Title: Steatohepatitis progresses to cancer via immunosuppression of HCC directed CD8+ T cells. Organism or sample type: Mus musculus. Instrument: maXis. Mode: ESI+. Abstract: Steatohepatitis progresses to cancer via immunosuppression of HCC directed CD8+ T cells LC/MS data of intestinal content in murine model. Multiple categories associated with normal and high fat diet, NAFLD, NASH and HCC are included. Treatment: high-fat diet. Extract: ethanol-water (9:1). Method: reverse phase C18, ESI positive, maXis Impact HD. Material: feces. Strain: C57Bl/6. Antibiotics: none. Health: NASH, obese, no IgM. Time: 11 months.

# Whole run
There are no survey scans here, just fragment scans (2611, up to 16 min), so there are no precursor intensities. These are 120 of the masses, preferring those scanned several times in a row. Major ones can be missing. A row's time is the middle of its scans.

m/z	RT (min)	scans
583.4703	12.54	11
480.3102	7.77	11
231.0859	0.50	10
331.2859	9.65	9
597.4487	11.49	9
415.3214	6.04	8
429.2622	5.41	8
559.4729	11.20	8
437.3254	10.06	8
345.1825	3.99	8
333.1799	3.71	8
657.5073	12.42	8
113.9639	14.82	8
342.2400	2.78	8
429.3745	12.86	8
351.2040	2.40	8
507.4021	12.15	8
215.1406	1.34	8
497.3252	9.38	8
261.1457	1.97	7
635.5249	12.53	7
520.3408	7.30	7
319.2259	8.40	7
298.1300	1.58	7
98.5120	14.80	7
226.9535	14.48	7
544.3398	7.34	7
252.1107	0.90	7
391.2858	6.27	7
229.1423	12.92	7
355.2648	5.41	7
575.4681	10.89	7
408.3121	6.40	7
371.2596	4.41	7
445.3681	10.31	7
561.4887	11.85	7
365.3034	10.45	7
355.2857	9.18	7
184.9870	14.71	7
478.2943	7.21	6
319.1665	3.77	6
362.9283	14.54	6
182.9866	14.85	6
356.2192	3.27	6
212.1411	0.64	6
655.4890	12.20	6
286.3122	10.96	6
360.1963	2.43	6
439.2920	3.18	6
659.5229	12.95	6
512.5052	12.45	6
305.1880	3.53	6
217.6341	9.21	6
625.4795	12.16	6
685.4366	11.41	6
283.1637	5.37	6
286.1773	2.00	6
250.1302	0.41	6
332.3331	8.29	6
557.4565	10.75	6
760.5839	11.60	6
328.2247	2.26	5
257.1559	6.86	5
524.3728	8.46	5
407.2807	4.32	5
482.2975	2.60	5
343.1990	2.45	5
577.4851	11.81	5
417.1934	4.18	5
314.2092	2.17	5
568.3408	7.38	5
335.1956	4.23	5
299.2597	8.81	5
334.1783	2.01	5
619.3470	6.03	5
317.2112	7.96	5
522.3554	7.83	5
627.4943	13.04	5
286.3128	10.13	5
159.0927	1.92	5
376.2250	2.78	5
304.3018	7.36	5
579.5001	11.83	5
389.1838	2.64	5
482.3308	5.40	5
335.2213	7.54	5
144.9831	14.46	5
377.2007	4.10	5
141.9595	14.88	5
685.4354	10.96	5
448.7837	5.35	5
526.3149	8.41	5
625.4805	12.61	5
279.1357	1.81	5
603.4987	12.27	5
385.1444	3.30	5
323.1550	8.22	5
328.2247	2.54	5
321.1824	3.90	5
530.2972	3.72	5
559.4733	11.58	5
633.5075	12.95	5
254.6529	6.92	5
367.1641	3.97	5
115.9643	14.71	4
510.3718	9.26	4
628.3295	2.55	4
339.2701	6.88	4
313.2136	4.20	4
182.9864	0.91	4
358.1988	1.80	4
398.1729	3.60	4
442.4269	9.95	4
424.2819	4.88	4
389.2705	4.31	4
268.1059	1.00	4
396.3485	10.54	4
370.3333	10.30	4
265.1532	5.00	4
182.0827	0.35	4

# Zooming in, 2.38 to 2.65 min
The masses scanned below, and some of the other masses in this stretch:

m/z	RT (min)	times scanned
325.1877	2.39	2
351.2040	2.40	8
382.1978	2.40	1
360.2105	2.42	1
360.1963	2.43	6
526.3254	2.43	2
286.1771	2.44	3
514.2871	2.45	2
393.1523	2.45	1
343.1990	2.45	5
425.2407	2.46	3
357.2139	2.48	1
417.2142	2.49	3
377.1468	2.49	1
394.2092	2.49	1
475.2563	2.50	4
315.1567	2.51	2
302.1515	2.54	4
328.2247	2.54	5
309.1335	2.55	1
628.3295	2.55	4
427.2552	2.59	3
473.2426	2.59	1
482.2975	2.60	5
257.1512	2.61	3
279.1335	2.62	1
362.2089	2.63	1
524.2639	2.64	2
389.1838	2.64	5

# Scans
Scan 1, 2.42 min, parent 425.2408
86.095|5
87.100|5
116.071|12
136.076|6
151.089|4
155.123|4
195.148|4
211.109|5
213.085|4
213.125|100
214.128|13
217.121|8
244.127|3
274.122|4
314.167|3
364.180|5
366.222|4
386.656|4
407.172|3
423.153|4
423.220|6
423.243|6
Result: Tentative composition C20H33N4O6+. A better scan would help confirm this.
Fragment ions:
  86.095 C5H12N+
  116.071 C5H10NO2+
  136.076 C8H10NO+
  211.109 C10H15N2O3+
  213.125 C10H17N2O3+
  364.180 C19H26NO6+ (loss of CH7N3)

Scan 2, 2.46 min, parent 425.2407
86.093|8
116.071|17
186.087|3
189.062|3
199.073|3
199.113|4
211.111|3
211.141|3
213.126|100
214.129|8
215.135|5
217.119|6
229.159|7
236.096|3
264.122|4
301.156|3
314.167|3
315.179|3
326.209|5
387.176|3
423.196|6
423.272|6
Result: Tentative composition C20H33N4O6+. A better scan would help confirm this.
Fragment ions:
  116.071 C5H10NO2+
  217.119 C9H17N2O4+
  229.159 C16H21O+ (loss of C4H12N4O5)
  326.209 C16H28N3O4+ (loss of C4H5NO2)

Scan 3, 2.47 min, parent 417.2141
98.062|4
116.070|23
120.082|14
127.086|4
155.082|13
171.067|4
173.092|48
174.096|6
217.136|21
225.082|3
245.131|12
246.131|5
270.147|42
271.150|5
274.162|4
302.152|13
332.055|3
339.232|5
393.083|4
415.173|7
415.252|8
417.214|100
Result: [M+H]+ of C21H28N4O5; probably NC(Cc1ccccc1)C(=O)N1CCCC1C(=O)NCC(=O)N1CCCC1C(=O)O or a near isomer. Likely class: Polypeptides.
Fragment ions:
  98.062 C5H8NO+
  116.070 C5H10NO2+
  120.082 C8H10N+
  127.086 C6H11N2O+
  155.082 C7H11N2O2+
  173.092 C7H13N2O3+
  217.136 C13H17N2O+
  246.131 C18H16N+
  270.147 C12H20N3O4+ (loss of C9H9NO)
  274.162 C20H20N+
  302.152 C16H20N3O3+ (loss of C5H9NO2)
  417.214 precursor

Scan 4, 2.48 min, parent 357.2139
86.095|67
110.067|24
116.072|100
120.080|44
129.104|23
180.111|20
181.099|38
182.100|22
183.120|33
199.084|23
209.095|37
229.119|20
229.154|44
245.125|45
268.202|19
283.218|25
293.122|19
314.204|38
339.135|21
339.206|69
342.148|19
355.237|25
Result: Tentative composition C16H29N4O5+. The call may need more than this one scan.
Fragment ions:
  86.095 C5H12N+
  116.072 C5H10NO2+
  120.080 C8H10N+
  129.104 C6H13N2O+
  181.099 C9H13N2O2+ (loss of C7H16N2O3)
  199.084 C7H11N4O3+ (loss of C9H18O2)
  229.119 C10H17N2O4+ (loss of C6H12N2O)
  229.154 C11H21N2O3+ (loss of C5H8N2O2)
  245.125 C9H17N4O4+ (loss of C7H12O)
  268.202 C14H26N3O2+ (loss of C2H3NO3)
  339.206 C16H27N4O4+ (loss of H2O)

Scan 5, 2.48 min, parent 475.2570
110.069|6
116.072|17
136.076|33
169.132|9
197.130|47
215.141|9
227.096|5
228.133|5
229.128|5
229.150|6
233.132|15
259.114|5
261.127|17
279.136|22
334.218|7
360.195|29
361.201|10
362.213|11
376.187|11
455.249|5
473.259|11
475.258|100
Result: Likely formula C24H34N4O6 ([M+H]+, ion C24H35N4O6+). A better scan would help confirm this.
Fragment ions:
  116.072 C5H10NO2+
  136.076 C8H10NO+
  169.132 C9H17N2O+
  197.130 C10H17N2O2+
  215.141 C10H19N2O3+
  228.133 C10H18N3O3+
  229.128 C9H17N4O3+
  233.132 C18H17+
  259.114 C19H15O+
  279.136 C14H19N2O4+ (loss of C10H16N2O2)
  334.218 C23H28NO+ (loss of CH7N3O5)
  360.195 C19H26N3O4+ (loss of C5H9NO2)
  376.187 C19H26N3O5+ (loss of C5H9NO)
  475.258 precursor
Chance of each structure for C24H34N4O6 [M+H]+:
  0.20 CC(C)C(N)C(=O)N1CCCC1C(=O)NC(Cc1ccc(O)cc1)C(=O)N1CCCC1C(=O)O (in silico)
  0.80 other

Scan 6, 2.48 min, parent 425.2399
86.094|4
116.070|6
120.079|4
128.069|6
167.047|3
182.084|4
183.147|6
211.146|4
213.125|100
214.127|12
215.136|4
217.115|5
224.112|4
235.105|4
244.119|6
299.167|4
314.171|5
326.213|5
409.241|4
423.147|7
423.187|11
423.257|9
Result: Tentative composition C20H33N4O6+. A better scan would help confirm this.
Fragment ions:
  116.070 C5H10NO2+
  211.146 C11H19N2O2+
  213.125 C10H17N2O3+
  244.119 C11H18NO5+ (loss of C9H15N3O)
  314.171 C14H24N3O5+ (loss of C6H9NO)

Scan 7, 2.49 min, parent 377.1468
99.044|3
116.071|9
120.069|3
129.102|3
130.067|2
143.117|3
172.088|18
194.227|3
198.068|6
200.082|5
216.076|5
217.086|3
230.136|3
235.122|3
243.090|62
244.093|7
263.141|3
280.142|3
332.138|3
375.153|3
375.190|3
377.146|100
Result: [M+H]+ of C17H20N4O6, probably Riboflavin, Cc1cc2nc3c(=O)[nH]c(=O)nc-3n(CC(O)C(O)C(O)CO)c2cc1C. Likely class: Pteridines and derivatives.
Fragment ions:
  99.044 C5H7O2+
  116.071 C5H10NO2+
  129.102 C6H13N2O+
  143.117 C7H15N2O+
  172.088 C10H10N3+
  198.068 C11H8N3O+ (loss of C6H13NO5)
  200.082 C11H10N3O+ (loss of C6H11NO5)
  217.086 C13H13O3+ (loss of C4H8N4O3)
  263.141 C14H19N2O3+ (loss of C3H2N2O3)
  377.146 precursor
Chance of each structure for C17H20N4O6 [M+H]+:
  0.88 Riboflavin, Cc1cc2nc3c(=O)[nH]c(=O)nc-3n(CC(O)C(O)C(O)CO)c2cc1C
  0.12 other

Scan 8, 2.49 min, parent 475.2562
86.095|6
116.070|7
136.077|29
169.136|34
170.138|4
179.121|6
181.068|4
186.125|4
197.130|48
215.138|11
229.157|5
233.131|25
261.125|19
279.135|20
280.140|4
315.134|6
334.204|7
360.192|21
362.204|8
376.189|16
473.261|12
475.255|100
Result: Likely formula C24H34N4O6 ([M+H]+, ion C24H35N4O6+).
Fragment ions:
  86.095 C5H12N+
  136.077 C8H10NO+
  186.125 C8H16N3O2+
  197.130 C10H17N2O2+
  215.138 C10H19N2O3+
  229.157 C11H21N2O3+
  233.131 C13H17N2O2+
  261.125 C14H17N2O3+
  279.135 C14H19N2O4+ (loss of C10H16N2O2)
  334.204 C19H28NO4+ (loss of C5H7N3O2)
  360.192 C19H26N3O4+ (loss of C5H9NO2)
  376.189 C19H26N3O5+ (loss of C5H9NO)
  475.255 precursor
Chance of each structure for C24H34N4O6 [M+H]+:
  0.23 CC(C)C(N)C(=O)N1CCCC1C(=O)NC(Cc1ccc(O)cc1)C(=O)N1CCCC1C(=O)O (in silico)
  0.77 other

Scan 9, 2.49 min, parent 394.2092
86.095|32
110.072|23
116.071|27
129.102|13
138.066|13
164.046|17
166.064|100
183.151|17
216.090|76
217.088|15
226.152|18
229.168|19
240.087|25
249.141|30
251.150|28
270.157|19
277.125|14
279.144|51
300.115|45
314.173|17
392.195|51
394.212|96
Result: Tentative composition C18H28N5O5+. A better scan would help confirm this.
Fragment ions:
  86.095 C5H12N+
  110.072 C5H8N3+
  116.071 C5H10NO2+
  129.102 C6H13N2O+
  138.066 C6H8N3O+
  164.046 C7H6N3O2+
  183.151 C10H19N2O+
  217.088 C13H13O3+ (loss of C5H15N5O2)
  226.152 C6H20N5O4+ (loss of C12H8O)
  229.168 C10H21N4O2+ (loss of C8H7NO3)
  240.087 C11H14NO5+ (loss of C7H14N4)
  249.141 C17H17N2+
  251.150 C12H19N4O2+ (loss of C6H9NO3)
  270.157 C11H20N5O3+ (loss of C7H8O2)
  279.144 C13H19N4O3+ (loss of C5H9NO2)
  314.173 C14H24N3O5+ (loss of C4H4N2)
  394.212 precursor

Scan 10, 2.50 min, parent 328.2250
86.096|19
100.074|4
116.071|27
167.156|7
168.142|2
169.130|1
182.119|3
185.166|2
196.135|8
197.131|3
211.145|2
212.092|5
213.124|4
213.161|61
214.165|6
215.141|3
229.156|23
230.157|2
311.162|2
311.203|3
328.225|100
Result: Likely formula C16H29N3O4 ([M+H]+, ion C16H30N3O4+).
Fragment ions:
  86.096 C5H12N+
  116.071 C5H10NO2+
  167.156 C10H19N2+ (loss of C6H11NO4)
  182.119 C10H16NO2+ (loss of C6H14N2O2)
  196.135 C11H18NO2+ (loss of C5H12N2O2)
  197.131 C10H17N2O2+ (loss of C6H13NO2)
  212.092 C10H14NO4+ (loss of C6H16N2)
  213.124 C10H17N2O3+ (loss of C6H13NO)
  213.161 C11H21N2O2+ (loss of C5H9NO2)
  215.141 C10H19N2O3+ (loss of C6H11NO)
  229.156 C11H21N2O3+ (loss of C5H9NO)
  328.225 precursor
Chance of each structure for C16H29N3O4 [M+H]+:
  0.15 Val-Leu-Pro, CC(C)CC(NC(=O)C(N)C(C)C)C(=O)N1CCCC1C(=O)O
  0.10 Val-Ile-Pro, CCC(C)C(NC(=O)C(N)C(C)C)C(=O)N1CCCC1C(=O)O
  0.05 Ile-Val-Pro, CCC(C)C(N)C(=O)NC(C(=O)N1CCCC1C(=O)O)C(C)C
  0.05 Leu-Val-Pro, CC(C)CC(N)C(=O)NC(C(=O)N1CCCC1C(=O)O)C(C)C
  0.65 other

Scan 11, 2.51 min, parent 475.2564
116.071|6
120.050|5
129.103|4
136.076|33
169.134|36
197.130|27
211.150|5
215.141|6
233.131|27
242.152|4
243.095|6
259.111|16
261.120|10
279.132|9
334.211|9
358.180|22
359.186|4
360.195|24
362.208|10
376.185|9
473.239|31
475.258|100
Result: Likely formula C24H34N4O6 ([M+H]+, ion C24H35N4O6+).
Fragment ions:
  116.071 C5H10NO2+
  129.103 C6H13N2O+
  136.076 C8H10NO+
  169.134 C9H17N2O+
  197.130 C10H17N2O2+
  211.150 C16H19+
  215.141 C10H19N2O3+
  243.095 C17H11N2+
  261.120 C9H17N4O5+
  360.195 C19H26N3O4+ (loss of C5H9NO2)
  362.208 C19H28N3O4+ (loss of C5H7NO2)
  376.185 C19H26N3O5+ (loss of C5H9NO)
  475.258 precursor
Chance of each structure for C24H34N4O6 [M+H]+:
  0.08 CC(C)C(N)C(=O)N1CCCC1C(=O)NC(Cc1ccc(O)cc1)C(=O)N1CCCC1C(=O)O (in silico)
  0.04 CC(C)C(NC(=O)C1CCCN1C(=O)C(N)Cc1ccc(O)cc1)C(=O)N1CCCC1C(=O)O (in silico)
  0.03 CC(C)C(NC(=O)C1CCCN1)C(=O)NC(Cc1ccc(O)cc1)C(=O)N1CCCC1C(=O)O (in silico)
  0.85 other

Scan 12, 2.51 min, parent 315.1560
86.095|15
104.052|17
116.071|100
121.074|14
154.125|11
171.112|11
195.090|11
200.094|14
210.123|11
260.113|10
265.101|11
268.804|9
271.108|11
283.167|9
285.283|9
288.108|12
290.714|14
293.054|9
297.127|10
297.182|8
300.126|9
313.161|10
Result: Tentative composition C14H23N2O6+. A better scan would help confirm this.
Fragment ions:
  86.095 C5H12N+
  116.071 C5H10NO2+ (loss of C9H13NO4)
  154.125 C9H16NO+ (loss of C5H7NO5)
  171.112 C8H15N2O2+ (loss of C6H8O4)
  200.094 C9H14NO4+ (loss of C5H9NO2)
  260.113 C11H18NO6+ (loss of C3H5N)

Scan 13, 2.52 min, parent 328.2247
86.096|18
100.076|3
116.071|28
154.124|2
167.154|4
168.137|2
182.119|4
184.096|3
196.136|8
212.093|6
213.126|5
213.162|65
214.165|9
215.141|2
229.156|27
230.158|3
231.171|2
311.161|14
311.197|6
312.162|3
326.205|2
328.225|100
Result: Likely formula C16H29N3O4 ([M+H]+, ion C16H30N3O4+).
Fragment ions:
  86.096 C5H12N+
  100.076 C5H10NO+
  116.071 C5H10NO2+
  167.154 C10H19N2+ (loss of C6H11NO4)
  182.119 C10H16NO2+ (loss of C6H14N2O2)
  184.096 C9H14NO3+ (loss of C7H16N2O)
  196.136 C11H18NO2+ (loss of C5H12N2O2)
  212.093 C10H14NO4+ (loss of C6H16N2)
  213.126 C10H17N2O3+ (loss of C6H13NO)
  213.162 C11H21N2O2+ (loss of C5H9NO2)
  229.156 C11H21N2O3+ (loss of C5H9NO)
  311.197 C16H27N2O4+ (loss of NH3)
  328.225 precursor
Chance of each structure for C16H29N3O4 [M+H]+:
  0.15 Val-Leu-Pro, CC(C)CC(NC(=O)C(N)C(C)C)C(=O)N1CCCC1C(=O)O
  0.10 Val-Ile-Pro, CCC(C)C(NC(=O)C(N)C(C)C)C(=O)N1CCCC1C(=O)O
  0.05 Ile-Val-Pro, CCC(C)C(N)C(=O)NC(C(=O)N1CCCC1C(=O)O)C(C)C
  0.05 Leu-Val-Pro, CC(C)CC(N)C(=O)NC(C(=O)N1CCCC1C(=O)O)C(C)C
  0.65 other

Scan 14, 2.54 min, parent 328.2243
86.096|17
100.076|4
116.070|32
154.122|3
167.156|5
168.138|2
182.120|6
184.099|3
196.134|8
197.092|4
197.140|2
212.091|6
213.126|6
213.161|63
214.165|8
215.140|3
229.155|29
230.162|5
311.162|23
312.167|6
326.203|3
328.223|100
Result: Likely formula C16H29N3O4 ([M+H]+, ion C16H30N3O4+). Likely class: Carboxylic acids and derivatives.
Fragment ions:
  86.096 C5H12N+
  100.076 C5H10NO+
  116.070 C5H10NO2+
  154.122 C9H16NO+ (loss of C7H14N2O3)
  167.156 C10H19N2+ (loss of C6H11NO4)
  182.120 C10H16NO2+ (loss of C6H14N2O2)
  184.099 C9H14NO3+ (loss of C7H16N2O)
  196.134 C11H18NO2+ (loss of C5H12N2O2)
  197.092 C9H13N2O3+ (loss of C7H17NO)
  212.091 C10H14NO4+ (loss of C6H16N2)
  213.161 C11H21N2O2+ (loss of C5H9NO2)
  215.140 C10H19N2O3+ (loss of C6H11NO)
  229.155 C11H21N2O3+ (loss of C5H9NO)
  328.223 precursor

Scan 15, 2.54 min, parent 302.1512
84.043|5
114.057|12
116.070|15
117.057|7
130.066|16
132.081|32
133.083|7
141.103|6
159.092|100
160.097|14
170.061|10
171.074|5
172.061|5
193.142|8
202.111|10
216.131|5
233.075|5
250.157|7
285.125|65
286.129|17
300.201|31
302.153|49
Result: [M+H]+ of C16H19N3O3; a weak lead is trp-pro, NC(Cc1c[nH]c2ccccc12)C(=O)N1CCCC1C(=O)O or something close to it. Likely class: Carboxylic acids and derivatives.
Fragment ions:
  84.043 C4H6NO+
  116.070 C5H10NO2+ (loss of C11H10N2O)
  130.066 C9H8N+ (loss of C7H12N2O3)
  132.081 C9H10N+ (loss of C7H10N2O3)
  141.103 C7H13N2O+ (loss of C9H7NO2)
  159.092 C10H11N2+ (loss of C6H9NO3)
  170.061 C11H8NO+ (loss of C5H12N2O2)
  285.125 C16H17N2O3+ (loss of NH3)
  302.153 precursor

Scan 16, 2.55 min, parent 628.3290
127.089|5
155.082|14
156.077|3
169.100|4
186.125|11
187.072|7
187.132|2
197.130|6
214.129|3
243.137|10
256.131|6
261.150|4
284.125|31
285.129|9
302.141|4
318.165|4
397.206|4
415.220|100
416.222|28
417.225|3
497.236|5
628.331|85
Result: Likely formula C27H45N7O10 ([M+H]+, ion C27H46N7O10+).
Fragment ions:
  155.082 C7H11N2O2+
  186.125 C8H16N3O2+
  197.130 C10H17N2O2+
  628.331 precursor
Chance of each structure for C27H45N7O10 [M+H]+:
  0.08 CCC(C)C(NC(=O)C(CCC(=O)O)NC(=O)CNC(=O)C1CCCN1C(=O)C(NC(=O)C(N)CC(N)=O)C(C)C)C(=O)O (in silico)
  0.03 CC(C)CC(NC(=O)C(CCC(=O)O)NC(=O)CNC(=O)C1CCCN1C(=O)C(NC(=O)C(N)CC(N)=O)C(C)C)C(=O)O (in silico)
  0.89 other

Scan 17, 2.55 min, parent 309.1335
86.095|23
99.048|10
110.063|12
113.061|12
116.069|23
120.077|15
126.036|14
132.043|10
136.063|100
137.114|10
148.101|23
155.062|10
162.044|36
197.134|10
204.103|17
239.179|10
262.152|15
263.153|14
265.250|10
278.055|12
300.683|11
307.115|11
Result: Likely formula C12H16N6O4 ([M+H]+, ion C12H17N6O4+). A better scan would help confirm this.
Fragment ions:
  86.095 C5H12N+
  113.061 C6H9O2+ (loss of C6H8N6O2)
  120.077 C3H10N3O2+ (loss of C9H7N3O2)
  136.063 C5H6N5+ (loss of C7H11NO4)
  155.062 C10H7N2+ (loss of C2H10N4O4)

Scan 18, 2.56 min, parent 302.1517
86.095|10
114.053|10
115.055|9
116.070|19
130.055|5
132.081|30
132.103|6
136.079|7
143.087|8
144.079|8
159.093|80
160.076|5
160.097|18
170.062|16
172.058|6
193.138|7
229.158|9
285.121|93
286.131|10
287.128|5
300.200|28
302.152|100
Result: The ion is C16H20N3O3+.
Fragment ions:
  86.095 C5H12N+
  115.055 C9H7+ (loss of C7H13N3O3)
  116.070 C5H10NO2+ (loss of C11H10N2O)
  132.081 C9H10N+ (loss of C7H10N2O3)
  132.103 C6H14NO2+ (loss of C10H6N2O)
  143.087 C11H11+ (loss of C5H9N3O3)
  159.093 C10H11N2+ (loss of C6H9NO3)
  160.076 C10H10NO+ (loss of C6H10N2O2)
  170.062 C11H8NO+ (loss of C5H12N2O2)
  285.121 C16H17N2O3+ (loss of NH3)
  302.152 precursor

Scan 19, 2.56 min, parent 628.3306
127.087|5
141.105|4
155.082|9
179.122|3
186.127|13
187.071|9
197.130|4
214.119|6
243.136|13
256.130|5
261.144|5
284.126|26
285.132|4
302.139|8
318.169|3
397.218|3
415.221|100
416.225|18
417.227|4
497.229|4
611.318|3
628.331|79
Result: Likely formula C27H45N7O10 ([M+H]+, ion C27H46N7O10+).
Fragment ions:
  127.087 C6H11N2O+
  155.082 C7H11N2O2+
  186.127 C13H16N+
  187.071 C7H11N2O4+
  214.119 C9H16N3O3+
  261.144 C11H21N2O5+
  497.229 C22H33N4O9+ (loss of C5H13N3O)
  628.331 precursor
Chance of each structure for C27H45N7O10 [M+H]+:
  0.08 CCC(C)C(NC(=O)C(CCC(=O)O)NC(=O)CNC(=O)C1CCCN1C(=O)C(NC(=O)C(N)CC(N)=O)C(C)C)C(=O)O (in silico)
  0.03 CC(C)CC(NC(=O)C(CCC(=O)O)NC(=O)CNC(=O)C1CCCN1C(=O)C(NC(=O)C(N)CC(N)=O)C(C)C)C(=O)O (in silico)
  0.89 other

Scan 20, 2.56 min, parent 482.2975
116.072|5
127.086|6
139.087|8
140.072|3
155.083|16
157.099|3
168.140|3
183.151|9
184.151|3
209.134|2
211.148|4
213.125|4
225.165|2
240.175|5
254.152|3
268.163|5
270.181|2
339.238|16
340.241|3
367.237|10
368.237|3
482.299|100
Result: Likely formula C23H39N5O6 ([M+H]+, ion C23H40N5O6+). Likely class: Polypeptides.
Fragment ions:
  116.072 C5H10NO2+
  127.086 C6H11N2O+
  139.087 C7H11N2O+
  140.072 C7H10NO2+
  155.083 C7H11N2O2+
  157.099 C7H13N2O2+
  168.140 C10H18NO+
  183.151 C10H19N2O+
  209.134 C16H17+
  211.148 C16H19+
  213.125 C10H17N2O3+
  225.165 C17H21+
  240.175 C17H22N+
  254.152 C12H20N3O3+
  268.163 C8H22N5O5+
  339.238 C17H31N4O3+ (loss of C6H9NO3)
  367.237 C18H31N4O4+ (loss of C5H9NO2)
  368.237 C22H30N3O2+
  482.299 precursor

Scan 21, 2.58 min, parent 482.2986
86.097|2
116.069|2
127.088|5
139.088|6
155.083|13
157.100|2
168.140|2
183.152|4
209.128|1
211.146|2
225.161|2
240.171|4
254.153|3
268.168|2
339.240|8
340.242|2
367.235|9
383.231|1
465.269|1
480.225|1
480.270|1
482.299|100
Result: Likely formula C23H39N5O6 ([M+H]+, ion C23H40N5O6+). Likely class: Polypeptides.
Fragment ions:
  86.097 C5H12N+
  127.088 C6H11N2O+
  139.088 C7H11N2O+
  155.083 C7H11N2O2+
  157.100 C12H13+
  168.140 C10H18NO+
  183.152 C10H19N2O+
  211.146 C11H19N2O2+
  225.161 C12H21N2O2+
  240.171 C12H22N3O2+
  268.168 C13H22N3O3+
  339.240 C17H31N4O3+ (loss of C6H9NO3)
  367.235 C18H31N4O4+ (loss of C5H9NO2)
  383.231 C18H31N4O5+ (loss of C5H9NO)
  465.269 C23H37N4O6+ (loss of NH3)
  482.299 precursor

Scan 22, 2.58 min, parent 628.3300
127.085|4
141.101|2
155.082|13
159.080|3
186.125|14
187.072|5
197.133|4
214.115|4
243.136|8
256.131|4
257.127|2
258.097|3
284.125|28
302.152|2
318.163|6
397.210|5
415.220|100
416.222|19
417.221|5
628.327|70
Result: Likely formula C27H45N7O10 ([M+H]+, ion C27H46N7O10+).
Fragment ions:
  155.082 C7H11N2O2+
  186.125 C8H16N3O2+
  628.327 precursor
Chance of each structure for C27H45N7O10 [M+H]+:
  0.08 CCC(C)C(NC(=O)C(CCC(=O)O)NC(=O)CNC(=O)C1CCCN1C(=O)C(NC(=O)C(N)CC(N)=O)C(C)C)C(=O)O (in silico)
  0.03 CC(C)CC(NC(=O)C(CCC(=O)O)NC(=O)CNC(=O)C1CCCN1C(=O)C(NC(=O)C(N)CC(N)=O)C(C)C)C(=O)O (in silico)
  0.89 other

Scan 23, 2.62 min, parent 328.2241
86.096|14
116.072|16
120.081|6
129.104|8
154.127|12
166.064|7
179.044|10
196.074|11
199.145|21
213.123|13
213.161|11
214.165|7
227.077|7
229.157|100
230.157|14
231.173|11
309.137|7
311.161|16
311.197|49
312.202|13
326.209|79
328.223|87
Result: Likely formula C16H29N3O4 ([M+H]+, ion C16H30N3O4+).
Fragment ions:
  86.096 C5H12N+
  116.072 C5H10NO2+
  120.081 C8H10N+
  129.104 C6H13N2O+ (loss of C10H17NO3)
  166.064 C12H8N+
  179.044 C8H7N2O3+
  199.145 C10H19N2O2+ (loss of C6H11NO2)
  213.123 C10H17N2O3+ (loss of C6H13NO)
  213.161 C11H21N2O2+ (loss of C5H9NO2)
  229.157 C11H21N2O3+ (loss of C5H9NO)
  230.157 C15H20NO+
  231.173 C11H23N2O3+ (loss of C5H7NO)
  311.197 C16H27N2O4+ (loss of NH3)
  328.223 precursor

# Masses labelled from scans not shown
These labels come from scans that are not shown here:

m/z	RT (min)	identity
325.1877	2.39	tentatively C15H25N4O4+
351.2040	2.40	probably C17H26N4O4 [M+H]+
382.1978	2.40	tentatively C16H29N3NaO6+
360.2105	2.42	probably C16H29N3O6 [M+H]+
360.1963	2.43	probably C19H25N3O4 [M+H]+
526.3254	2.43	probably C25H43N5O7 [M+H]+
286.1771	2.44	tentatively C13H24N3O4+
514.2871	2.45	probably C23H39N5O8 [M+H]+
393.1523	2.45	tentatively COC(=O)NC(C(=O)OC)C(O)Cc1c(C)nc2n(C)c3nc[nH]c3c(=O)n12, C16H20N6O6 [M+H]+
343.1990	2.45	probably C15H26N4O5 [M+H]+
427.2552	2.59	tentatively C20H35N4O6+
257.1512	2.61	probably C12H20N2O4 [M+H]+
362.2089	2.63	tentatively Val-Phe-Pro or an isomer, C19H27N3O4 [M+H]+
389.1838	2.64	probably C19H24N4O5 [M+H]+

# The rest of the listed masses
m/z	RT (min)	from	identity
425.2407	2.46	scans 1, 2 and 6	tentatively C20H33N4O6+
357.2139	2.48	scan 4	tentatively C16H29N4O5+
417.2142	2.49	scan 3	likely NC(Cc1ccccc1)C(=O)N1CCCC1C(=O)NCC(=O)N1CCCC1C(=O)O or an isomer, C21H28N4O5 [M+H]+
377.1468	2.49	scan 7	likely Riboflavin, C17H20N4O6 [M+H]+
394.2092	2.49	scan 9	tentatively C18H28N5O5+
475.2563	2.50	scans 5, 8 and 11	probably C24H34N4O6 [M+H]+
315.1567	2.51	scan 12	tentatively C14H23N2O6+
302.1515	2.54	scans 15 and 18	tentatively trp-pro or an isomer, C16H19N3O3 [M+H]+
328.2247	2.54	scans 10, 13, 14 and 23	probably C16H29N3O4 [M+H]+
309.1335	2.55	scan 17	probably C12H16N6O4 [M+H]+
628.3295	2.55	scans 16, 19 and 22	probably C27H45N7O10 [M+H]+
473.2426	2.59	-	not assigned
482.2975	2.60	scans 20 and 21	probably C23H39N5O6 [M+H]+
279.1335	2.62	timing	probably [M+Na]+ of the molecule that gives 257.1512 (C12H20N2O4)
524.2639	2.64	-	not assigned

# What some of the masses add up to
- At 2.61 min, 2 masses probably come from one molecule, C12H20N2O4: 257.1512 [M+H]+ and 279.1335 [M+Na]+.